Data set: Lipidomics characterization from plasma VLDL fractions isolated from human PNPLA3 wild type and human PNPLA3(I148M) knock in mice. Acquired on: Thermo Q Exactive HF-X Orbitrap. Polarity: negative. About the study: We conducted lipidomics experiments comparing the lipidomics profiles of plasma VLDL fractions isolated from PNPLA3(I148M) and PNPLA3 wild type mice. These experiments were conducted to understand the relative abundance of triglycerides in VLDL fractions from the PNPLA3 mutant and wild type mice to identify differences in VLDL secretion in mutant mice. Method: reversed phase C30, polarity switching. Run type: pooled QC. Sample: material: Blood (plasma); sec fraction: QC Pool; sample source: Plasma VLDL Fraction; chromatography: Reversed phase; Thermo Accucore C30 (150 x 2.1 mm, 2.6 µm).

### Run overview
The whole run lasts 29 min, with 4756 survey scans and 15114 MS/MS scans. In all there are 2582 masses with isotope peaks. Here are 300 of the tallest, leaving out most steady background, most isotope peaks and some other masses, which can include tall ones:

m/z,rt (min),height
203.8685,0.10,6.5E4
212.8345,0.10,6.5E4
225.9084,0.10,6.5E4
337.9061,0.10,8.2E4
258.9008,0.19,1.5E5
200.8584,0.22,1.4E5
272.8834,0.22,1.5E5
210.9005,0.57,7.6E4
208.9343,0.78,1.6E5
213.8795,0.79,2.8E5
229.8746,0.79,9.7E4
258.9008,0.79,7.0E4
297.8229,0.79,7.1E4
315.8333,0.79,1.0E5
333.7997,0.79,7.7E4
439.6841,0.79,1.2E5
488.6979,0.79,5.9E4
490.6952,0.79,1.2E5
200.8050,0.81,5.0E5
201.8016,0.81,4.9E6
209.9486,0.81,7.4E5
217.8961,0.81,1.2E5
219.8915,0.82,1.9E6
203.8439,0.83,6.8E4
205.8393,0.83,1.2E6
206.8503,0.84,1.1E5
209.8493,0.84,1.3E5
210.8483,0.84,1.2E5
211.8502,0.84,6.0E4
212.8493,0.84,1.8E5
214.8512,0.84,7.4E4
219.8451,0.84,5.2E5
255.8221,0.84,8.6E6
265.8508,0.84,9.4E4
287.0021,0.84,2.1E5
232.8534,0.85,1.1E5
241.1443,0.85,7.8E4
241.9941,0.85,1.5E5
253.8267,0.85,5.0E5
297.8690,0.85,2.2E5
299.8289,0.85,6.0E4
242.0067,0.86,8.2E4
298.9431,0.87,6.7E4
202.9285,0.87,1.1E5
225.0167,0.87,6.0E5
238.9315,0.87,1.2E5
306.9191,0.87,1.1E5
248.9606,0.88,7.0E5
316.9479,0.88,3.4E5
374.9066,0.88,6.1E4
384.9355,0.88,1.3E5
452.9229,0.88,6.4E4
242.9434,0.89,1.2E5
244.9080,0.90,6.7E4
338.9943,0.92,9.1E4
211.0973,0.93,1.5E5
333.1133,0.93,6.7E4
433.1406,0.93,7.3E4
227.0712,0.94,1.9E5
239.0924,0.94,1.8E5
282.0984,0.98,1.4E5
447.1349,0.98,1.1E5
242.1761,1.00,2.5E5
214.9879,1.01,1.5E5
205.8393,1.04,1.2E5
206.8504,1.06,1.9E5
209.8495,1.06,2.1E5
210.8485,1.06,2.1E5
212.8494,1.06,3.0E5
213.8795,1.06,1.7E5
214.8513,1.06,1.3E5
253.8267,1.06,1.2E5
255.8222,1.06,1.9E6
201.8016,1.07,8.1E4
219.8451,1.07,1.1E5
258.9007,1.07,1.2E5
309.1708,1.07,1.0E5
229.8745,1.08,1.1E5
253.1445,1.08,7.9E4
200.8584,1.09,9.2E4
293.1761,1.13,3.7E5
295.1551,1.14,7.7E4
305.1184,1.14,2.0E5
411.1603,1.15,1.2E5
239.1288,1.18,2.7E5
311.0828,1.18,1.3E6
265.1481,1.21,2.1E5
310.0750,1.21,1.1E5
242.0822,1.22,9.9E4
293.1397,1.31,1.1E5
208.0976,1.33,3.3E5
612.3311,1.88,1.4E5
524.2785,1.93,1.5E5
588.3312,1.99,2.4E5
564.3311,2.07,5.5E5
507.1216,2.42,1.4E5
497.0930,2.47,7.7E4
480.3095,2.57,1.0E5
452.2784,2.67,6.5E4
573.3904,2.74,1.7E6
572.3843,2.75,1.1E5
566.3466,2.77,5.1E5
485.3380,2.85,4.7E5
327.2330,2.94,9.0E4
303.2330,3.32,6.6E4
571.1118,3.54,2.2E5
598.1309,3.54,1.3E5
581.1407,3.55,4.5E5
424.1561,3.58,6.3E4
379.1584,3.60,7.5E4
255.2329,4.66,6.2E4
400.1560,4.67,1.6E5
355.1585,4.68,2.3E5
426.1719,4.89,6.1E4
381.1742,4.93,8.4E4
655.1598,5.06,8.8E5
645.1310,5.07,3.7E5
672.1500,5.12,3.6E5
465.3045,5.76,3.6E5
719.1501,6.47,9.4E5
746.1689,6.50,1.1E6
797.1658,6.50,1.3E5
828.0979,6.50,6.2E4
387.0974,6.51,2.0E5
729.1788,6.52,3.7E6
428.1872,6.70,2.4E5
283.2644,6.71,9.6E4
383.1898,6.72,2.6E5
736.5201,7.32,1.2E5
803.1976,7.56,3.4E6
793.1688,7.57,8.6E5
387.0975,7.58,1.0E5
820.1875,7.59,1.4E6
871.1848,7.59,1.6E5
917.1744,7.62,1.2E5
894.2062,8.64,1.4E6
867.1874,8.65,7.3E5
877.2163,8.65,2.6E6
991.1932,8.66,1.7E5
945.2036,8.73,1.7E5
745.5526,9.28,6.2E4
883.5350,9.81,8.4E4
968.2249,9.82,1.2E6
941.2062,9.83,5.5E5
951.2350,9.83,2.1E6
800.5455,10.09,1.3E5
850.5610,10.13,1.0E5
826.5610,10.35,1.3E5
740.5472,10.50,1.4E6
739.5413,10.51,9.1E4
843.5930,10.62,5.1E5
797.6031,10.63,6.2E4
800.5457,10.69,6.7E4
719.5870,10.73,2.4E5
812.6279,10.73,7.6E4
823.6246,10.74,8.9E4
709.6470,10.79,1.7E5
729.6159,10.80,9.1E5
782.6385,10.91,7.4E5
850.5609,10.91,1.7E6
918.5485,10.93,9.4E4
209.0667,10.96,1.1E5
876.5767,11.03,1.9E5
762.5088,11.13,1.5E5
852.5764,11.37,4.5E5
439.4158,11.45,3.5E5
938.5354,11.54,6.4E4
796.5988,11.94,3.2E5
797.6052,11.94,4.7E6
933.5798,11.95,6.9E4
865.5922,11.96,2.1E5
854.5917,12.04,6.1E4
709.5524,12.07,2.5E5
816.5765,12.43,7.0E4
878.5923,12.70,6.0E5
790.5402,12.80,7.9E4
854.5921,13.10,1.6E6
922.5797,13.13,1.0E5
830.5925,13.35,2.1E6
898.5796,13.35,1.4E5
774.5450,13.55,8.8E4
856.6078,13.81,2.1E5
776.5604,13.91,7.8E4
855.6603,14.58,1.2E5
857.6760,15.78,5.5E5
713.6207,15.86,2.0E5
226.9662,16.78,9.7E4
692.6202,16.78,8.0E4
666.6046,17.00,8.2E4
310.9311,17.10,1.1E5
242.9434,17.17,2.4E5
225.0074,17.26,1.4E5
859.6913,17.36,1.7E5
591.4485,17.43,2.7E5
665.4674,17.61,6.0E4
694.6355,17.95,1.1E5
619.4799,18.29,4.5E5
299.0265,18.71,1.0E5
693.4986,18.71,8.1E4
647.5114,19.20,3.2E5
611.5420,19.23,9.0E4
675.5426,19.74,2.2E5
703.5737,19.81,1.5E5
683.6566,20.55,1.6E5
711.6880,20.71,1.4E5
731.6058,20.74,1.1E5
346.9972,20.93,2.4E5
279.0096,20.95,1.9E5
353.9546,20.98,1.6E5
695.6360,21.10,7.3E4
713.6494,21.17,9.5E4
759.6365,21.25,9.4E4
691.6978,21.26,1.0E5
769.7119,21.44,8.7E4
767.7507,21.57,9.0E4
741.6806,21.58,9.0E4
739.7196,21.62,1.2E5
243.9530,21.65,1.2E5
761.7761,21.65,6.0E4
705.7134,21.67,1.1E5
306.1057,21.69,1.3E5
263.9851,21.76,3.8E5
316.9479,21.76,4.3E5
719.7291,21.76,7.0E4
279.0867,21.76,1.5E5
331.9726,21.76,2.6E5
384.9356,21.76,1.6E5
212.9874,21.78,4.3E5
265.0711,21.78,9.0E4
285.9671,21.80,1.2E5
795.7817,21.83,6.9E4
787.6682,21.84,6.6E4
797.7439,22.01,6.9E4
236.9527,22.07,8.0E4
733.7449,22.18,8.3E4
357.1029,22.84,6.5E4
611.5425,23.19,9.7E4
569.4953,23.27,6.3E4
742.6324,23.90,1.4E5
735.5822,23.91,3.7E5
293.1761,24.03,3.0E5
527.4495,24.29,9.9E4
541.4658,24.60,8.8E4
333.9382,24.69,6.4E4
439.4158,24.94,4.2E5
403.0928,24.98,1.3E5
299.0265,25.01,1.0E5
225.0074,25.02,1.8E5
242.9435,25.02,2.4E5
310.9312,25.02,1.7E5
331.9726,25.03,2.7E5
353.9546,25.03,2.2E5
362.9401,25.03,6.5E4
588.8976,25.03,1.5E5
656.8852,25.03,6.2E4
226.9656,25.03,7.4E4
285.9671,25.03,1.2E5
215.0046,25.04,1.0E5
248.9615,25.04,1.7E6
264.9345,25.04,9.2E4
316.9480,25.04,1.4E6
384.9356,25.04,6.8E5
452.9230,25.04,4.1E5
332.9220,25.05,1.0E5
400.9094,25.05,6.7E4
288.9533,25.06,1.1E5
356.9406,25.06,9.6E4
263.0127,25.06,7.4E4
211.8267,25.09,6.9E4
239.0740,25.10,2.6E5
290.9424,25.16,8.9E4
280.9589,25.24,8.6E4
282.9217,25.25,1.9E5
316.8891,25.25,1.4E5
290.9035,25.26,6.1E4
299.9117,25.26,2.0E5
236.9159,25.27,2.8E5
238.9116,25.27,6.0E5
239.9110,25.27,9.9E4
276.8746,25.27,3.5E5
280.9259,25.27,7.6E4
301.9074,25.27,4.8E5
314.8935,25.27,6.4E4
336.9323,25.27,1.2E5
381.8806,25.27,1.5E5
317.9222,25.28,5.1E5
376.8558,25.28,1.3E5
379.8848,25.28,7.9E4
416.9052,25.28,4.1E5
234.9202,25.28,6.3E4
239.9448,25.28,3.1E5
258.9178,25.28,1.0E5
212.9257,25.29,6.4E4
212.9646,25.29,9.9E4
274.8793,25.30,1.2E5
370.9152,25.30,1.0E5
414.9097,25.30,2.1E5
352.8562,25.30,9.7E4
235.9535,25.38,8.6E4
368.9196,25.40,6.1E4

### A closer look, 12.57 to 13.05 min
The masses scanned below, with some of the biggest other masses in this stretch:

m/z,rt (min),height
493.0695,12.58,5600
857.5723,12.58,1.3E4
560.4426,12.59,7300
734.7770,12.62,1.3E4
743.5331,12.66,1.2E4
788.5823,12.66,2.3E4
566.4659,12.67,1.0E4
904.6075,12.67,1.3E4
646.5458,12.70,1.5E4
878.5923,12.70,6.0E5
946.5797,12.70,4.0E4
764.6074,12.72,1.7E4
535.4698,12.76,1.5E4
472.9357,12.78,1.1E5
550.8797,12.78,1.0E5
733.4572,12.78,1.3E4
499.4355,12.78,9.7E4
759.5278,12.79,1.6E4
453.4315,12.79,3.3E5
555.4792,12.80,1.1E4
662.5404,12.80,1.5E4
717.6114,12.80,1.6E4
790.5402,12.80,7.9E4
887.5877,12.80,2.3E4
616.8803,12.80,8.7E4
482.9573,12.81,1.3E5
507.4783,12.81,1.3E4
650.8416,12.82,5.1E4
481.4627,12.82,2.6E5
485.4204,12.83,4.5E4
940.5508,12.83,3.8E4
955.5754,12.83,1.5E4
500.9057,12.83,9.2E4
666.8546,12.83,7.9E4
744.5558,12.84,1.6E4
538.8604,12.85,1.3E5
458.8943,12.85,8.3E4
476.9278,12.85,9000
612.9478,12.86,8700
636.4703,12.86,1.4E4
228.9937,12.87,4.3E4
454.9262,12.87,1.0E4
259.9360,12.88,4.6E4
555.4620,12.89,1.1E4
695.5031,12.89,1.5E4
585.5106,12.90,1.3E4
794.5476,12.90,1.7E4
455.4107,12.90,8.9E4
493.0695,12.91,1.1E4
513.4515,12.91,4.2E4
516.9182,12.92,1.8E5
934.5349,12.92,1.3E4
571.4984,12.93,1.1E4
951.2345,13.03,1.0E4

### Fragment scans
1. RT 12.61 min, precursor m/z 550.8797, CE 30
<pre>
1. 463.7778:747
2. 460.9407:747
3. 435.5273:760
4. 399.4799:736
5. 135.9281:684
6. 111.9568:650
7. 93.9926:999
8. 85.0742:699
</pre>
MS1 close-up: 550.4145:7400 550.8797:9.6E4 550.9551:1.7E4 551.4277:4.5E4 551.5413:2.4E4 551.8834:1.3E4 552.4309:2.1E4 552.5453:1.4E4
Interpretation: Reads as inorganic or metal-containing ion. Estimated probability 0.65.

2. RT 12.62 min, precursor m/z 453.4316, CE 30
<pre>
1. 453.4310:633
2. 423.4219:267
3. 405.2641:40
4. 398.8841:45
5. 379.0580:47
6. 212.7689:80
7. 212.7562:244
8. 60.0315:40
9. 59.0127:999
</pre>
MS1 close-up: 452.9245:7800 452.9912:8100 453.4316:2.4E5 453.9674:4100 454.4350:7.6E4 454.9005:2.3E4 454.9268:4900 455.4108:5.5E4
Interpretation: Tentative composition C29H57O3-. Estimated probability 0.67.
Peaks: m/z 453.4310 C29H57O3- precursor; m/z 59.0127 C2H3O2-

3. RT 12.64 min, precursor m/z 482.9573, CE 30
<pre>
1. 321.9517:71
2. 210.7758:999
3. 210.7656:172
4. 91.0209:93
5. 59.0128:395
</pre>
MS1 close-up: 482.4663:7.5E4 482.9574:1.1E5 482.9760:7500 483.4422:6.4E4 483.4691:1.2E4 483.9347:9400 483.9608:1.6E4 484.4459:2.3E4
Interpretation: Reads as inorganic or metal-containing ion. Estimated probability 0.80. The spectrum may be mixed.

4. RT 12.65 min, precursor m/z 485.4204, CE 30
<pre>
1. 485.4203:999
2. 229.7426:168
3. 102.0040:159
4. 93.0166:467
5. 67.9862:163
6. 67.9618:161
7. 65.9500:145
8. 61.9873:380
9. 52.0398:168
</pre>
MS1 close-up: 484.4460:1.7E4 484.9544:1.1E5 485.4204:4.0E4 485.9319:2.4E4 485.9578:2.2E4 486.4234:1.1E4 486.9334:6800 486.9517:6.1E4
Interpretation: Tentative composition C29H57O5-. Another ion of the same compound would help confirm this. Some main peaks are unassigned, so the spectrum may be mixed. The spectrum may be mixed.

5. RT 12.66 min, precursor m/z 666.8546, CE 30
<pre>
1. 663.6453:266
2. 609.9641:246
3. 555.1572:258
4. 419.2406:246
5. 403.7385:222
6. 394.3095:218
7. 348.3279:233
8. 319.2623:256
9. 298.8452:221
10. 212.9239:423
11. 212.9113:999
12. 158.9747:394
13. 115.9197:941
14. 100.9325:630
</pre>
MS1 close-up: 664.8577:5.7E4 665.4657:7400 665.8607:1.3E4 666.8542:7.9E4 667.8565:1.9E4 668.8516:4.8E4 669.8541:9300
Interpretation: Reads as inorganic or metal-containing ion. Estimated probability 0.65.

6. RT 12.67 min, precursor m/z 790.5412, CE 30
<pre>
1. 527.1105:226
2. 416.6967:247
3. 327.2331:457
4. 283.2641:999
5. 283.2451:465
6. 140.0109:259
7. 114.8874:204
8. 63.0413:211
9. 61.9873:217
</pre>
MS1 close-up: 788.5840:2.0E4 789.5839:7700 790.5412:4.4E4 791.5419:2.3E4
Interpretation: Level 3: PE 18:0_22:6 | C45H78NO8P | [M-H]-.
Peaks: m/z 327.2331 C22H31O2-; m/z 283.2641 C18H35O2-; m/z 140.0109 C2H7NO4P-

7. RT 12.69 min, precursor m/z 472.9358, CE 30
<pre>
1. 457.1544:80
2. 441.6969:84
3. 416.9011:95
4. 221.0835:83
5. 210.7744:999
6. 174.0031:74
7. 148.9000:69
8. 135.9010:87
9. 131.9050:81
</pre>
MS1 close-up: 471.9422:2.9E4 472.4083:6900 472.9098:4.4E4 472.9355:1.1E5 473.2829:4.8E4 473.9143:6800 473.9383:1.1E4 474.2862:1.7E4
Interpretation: Reads as inorganic or metal-containing ion. Estimated probability 0.65.

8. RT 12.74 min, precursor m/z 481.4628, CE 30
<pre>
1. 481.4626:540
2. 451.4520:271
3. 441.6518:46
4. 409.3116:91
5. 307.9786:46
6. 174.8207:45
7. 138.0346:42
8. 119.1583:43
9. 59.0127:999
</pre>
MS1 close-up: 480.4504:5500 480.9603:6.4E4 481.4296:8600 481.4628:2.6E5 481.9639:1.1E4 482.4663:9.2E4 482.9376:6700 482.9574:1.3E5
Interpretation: Ion formula C31H61O3-; adduct and structure open.

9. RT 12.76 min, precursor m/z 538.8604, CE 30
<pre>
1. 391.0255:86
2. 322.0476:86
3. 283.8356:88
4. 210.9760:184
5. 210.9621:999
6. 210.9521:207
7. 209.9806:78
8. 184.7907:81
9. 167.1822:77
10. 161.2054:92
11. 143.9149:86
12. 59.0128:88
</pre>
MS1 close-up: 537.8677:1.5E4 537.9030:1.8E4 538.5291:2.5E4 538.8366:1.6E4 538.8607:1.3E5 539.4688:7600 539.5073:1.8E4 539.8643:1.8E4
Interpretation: Reads as inorganic or metal-containing ion. Estimated probability 0.65.

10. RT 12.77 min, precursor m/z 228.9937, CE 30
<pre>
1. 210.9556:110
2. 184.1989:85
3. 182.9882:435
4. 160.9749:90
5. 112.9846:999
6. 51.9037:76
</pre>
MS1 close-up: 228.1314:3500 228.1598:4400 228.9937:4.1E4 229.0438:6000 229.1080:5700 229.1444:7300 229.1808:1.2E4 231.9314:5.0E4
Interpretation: Tentative composition C4H3F6O4-. Estimated probability 0.82.
Peaks: m/z 182.9882 C3HF6O2-; m/z 112.9846 C2F3O2-

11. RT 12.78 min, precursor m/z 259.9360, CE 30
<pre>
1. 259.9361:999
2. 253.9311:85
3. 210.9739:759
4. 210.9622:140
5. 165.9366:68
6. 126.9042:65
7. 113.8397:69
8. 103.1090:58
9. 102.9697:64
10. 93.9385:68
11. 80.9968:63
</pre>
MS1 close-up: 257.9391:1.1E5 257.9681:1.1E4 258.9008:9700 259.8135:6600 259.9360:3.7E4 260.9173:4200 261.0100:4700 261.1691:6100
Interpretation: Reads as inorganic or metal-containing ion. Estimated probability 0.65.

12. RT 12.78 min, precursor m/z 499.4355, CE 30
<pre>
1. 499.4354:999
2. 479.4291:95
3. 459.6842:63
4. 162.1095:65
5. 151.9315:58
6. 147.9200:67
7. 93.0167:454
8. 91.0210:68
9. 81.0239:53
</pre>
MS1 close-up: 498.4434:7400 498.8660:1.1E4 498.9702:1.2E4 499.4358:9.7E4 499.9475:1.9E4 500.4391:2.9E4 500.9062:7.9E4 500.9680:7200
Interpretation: Tentative composition C30H59O5-. Another ion of the same compound would help confirm this.

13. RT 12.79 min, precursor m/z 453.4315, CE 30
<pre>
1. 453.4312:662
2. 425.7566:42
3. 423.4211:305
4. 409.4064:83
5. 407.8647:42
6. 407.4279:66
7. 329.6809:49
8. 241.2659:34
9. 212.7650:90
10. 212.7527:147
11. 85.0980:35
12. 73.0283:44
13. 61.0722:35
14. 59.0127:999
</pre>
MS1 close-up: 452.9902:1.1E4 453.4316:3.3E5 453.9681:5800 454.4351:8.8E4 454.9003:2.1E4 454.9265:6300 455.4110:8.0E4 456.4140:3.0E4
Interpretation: Ion formula C29H57O3-; adduct and structure open.

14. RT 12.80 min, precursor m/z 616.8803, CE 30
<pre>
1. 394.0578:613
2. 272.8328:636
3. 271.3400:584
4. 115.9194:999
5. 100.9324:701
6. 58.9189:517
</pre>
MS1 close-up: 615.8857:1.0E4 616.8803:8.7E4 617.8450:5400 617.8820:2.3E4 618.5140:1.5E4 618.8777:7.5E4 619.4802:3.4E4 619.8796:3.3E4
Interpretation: Reads as inorganic or metal-containing ion. Estimated probability 0.65.

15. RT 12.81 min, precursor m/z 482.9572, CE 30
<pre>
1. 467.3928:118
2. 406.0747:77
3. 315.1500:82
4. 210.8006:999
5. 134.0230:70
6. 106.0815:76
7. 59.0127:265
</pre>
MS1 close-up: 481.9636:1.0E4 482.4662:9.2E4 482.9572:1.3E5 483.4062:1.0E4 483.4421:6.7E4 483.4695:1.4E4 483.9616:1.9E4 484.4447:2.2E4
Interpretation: Reads as inorganic or metal-containing ion. A better scan would help confirm this. Estimated probability 0.78. The spectrum may be mixed.

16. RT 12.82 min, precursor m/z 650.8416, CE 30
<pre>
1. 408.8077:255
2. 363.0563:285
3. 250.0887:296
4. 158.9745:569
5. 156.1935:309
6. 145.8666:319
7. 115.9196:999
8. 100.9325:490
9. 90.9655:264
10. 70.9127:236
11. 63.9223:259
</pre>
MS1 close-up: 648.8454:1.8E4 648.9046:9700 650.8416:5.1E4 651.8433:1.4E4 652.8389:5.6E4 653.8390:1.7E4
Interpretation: Reads as inorganic or metal-containing ion. Estimated probability 0.65.

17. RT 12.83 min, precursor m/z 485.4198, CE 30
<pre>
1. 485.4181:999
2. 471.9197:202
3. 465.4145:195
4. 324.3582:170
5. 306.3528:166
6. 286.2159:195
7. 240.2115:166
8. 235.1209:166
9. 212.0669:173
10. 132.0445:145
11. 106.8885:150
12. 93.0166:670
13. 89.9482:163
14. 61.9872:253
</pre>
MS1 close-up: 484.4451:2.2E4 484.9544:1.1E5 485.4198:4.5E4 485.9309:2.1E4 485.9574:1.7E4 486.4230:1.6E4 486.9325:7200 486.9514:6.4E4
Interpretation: Tentative composition C29H57O5-. Another ion of the same compound would help confirm this. Some main peaks are unassigned, so the spectrum may be mixed. The spectrum may be mixed.

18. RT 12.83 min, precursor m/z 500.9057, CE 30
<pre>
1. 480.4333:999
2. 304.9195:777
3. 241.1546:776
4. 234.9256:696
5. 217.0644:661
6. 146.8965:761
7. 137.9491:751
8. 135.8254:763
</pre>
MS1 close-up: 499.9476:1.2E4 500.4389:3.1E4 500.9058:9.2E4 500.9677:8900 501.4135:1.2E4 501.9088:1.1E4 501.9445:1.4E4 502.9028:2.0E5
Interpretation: Reads as inorganic or metal-containing ion. Estimated probability 0.65.

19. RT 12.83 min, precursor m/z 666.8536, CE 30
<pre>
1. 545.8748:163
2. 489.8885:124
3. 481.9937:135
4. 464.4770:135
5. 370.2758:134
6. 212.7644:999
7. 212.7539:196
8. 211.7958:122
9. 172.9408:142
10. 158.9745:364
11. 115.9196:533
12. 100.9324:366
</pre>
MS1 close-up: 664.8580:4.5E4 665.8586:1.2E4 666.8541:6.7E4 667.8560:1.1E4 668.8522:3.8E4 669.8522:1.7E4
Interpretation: Reads as inorganic or metal-containing ion. Estimated probability 0.65.

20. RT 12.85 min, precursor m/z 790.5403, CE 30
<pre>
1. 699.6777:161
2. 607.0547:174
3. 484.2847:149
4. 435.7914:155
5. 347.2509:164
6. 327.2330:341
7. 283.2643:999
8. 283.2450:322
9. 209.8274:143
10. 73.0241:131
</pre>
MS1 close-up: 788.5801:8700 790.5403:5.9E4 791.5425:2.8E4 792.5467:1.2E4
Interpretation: Likely formula C45H78NO8P ([M-H]-, ion C45H77NO8P-). Estimated probability 0.90.
Peaks: m/z 327.2330 C22H31O2-; m/z 283.2643 C18H35O2-

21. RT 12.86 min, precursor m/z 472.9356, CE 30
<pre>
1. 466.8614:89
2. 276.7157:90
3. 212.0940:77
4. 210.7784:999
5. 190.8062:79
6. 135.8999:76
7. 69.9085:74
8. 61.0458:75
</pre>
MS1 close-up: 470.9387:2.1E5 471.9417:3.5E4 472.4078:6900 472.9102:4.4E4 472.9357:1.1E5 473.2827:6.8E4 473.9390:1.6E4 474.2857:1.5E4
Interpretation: Reads as inorganic or metal-containing ion. Estimated probability 0.65. The spectrum may be mixed.

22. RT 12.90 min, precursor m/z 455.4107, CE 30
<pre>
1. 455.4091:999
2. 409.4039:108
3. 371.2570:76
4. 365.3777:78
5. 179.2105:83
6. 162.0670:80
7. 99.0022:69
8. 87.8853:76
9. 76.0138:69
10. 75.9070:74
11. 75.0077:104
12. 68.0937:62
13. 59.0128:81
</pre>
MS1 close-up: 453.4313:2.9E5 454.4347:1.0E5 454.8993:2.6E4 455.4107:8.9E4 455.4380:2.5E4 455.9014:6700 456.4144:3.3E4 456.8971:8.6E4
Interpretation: Tentative composition C28H55O4-.

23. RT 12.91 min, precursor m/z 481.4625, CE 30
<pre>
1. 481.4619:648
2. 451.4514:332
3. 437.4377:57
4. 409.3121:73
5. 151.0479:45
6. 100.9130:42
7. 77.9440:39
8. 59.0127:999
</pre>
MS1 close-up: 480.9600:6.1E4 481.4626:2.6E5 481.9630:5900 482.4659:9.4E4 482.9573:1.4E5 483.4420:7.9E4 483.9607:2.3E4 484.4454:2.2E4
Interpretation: Ion formula C31H61O3-; adduct and structure open.

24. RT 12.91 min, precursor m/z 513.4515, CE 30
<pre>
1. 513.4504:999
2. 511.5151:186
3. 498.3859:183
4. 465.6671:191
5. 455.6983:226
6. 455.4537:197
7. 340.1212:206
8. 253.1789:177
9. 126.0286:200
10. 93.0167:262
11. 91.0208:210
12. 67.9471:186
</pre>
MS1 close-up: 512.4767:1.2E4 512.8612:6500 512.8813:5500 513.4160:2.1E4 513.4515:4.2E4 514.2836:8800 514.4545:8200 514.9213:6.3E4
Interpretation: Tentative composition C31H61O5-. Another ion of the same compound would help confirm this. Some main peaks are unassigned, so the spectrum may be mixed.

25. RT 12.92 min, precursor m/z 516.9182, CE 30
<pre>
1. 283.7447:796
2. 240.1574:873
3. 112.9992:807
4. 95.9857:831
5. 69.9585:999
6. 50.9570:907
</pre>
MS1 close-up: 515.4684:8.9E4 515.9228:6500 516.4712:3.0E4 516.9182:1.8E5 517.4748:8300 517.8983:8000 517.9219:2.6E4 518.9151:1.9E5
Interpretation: Reads as inorganic or metal-containing ion. Estimated probability 0.65.

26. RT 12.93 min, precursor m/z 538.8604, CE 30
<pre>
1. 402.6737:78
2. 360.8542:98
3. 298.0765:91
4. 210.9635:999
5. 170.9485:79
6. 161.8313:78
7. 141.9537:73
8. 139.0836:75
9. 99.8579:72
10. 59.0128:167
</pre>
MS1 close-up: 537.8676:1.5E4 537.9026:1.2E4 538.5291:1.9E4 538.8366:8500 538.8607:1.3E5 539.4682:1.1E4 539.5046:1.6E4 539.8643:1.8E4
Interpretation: Reads as inorganic or metal-containing ion. Estimated probability 0.65.

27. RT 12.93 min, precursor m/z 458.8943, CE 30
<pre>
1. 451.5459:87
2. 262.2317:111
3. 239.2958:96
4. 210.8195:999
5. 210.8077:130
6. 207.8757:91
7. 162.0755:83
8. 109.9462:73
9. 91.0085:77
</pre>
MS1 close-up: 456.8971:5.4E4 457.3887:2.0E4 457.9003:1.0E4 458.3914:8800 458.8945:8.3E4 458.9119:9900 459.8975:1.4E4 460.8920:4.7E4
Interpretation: Reads as inorganic or metal-containing ion. Estimated probability 0.65.

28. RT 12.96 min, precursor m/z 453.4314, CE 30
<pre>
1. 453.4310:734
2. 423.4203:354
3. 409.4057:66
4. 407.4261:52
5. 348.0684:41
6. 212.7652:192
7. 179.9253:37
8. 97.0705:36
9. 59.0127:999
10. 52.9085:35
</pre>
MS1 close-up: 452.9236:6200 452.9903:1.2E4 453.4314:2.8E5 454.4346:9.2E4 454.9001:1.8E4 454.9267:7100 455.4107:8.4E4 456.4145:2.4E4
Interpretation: Ion formula C29H57O3-; adduct and structure open.

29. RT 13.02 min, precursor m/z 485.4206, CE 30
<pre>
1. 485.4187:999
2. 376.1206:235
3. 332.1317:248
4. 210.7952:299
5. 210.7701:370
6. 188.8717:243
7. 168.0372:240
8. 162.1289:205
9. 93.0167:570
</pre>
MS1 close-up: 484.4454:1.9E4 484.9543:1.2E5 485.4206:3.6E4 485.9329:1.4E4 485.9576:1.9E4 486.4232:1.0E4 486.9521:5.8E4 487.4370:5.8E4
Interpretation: Tentative composition C29H57O5-. Another ion of the same compound would help confirm this. Some main peaks are unassigned, so the spectrum may be mixed. The spectrum may be mixed.

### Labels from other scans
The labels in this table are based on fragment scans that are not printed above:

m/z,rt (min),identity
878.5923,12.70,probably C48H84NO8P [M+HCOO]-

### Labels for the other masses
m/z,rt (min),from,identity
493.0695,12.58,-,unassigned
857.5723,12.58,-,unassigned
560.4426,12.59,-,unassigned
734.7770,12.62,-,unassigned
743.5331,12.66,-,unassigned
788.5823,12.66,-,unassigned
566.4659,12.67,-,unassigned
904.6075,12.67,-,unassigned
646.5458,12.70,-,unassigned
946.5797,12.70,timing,probably [M+HCOO+HCOONa]- of the molecule that gives 878.5923 (C48H84NO8P)
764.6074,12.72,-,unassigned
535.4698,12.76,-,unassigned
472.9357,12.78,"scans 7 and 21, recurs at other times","probably an inorganic or metal-containing ion (perhaps background, or a peak's tail)"
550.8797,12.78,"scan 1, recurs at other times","probably an inorganic or metal-containing ion (perhaps background, or a peak's tail)"
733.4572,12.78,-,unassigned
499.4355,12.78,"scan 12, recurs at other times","tentatively C30H59O5- (perhaps background, or a peak's tail)"
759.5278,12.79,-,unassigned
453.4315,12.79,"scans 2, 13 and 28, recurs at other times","tentatively C29H57O3- (perhaps background, or a peak's tail)"
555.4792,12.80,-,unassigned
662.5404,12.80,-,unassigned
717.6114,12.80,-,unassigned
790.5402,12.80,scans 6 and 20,"PE 18:0_22:6, C45H78NO8P [M-H]-"
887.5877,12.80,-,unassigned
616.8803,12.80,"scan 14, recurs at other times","probably an inorganic or metal-containing ion (perhaps background, or a peak's tail)"
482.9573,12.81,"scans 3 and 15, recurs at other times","probably an inorganic or metal-containing ion (perhaps background, or a peak's tail)"
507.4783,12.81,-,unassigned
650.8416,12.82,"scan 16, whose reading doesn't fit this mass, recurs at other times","unassigned (perhaps background, or a peak's tail)"
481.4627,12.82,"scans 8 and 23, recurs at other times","probably C31H61O3- (perhaps background, or a peak's tail)"
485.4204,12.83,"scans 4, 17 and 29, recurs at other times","tentatively C29H57O5- (the spectrum may be mixed) (perhaps background, or a peak's tail)"
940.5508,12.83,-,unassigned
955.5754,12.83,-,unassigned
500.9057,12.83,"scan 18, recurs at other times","probably an inorganic or metal-containing ion (perhaps background, or a peak's tail)"
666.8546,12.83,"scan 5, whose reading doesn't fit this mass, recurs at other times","unassigned (perhaps background, or a peak's tail)"
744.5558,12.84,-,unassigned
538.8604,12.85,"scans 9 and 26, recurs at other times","probably an inorganic or metal-containing ion (perhaps background, or a peak's tail)"
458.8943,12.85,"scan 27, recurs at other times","probably an inorganic or metal-containing ion (perhaps background, or a peak's tail)"
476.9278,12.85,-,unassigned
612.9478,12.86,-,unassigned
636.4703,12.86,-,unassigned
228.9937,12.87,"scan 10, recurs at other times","tentatively C4H3F6O4- (perhaps background, or a peak's tail)"
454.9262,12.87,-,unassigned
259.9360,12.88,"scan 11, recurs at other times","probably an inorganic or metal-containing ion (perhaps background, or a peak's tail)"
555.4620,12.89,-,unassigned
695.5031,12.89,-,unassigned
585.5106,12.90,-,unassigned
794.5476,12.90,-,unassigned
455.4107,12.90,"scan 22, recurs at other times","tentatively C28H55O4- (perhaps background, or a peak's tail)"
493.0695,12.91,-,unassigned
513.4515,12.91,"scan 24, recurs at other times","tentatively C31H61O5- (the spectrum may be mixed) (perhaps background, or a peak's tail)"
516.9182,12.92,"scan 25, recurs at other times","probably an inorganic or metal-containing ion (perhaps background, or a peak's tail)"
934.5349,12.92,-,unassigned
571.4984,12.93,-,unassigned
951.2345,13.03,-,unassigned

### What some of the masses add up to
- At 12.70 min, 2 masses probably come from one molecule, C48H84NO8P: 878.5923 [M+HCOO]- and 946.5797 [M+HCOO+HCOONa]-.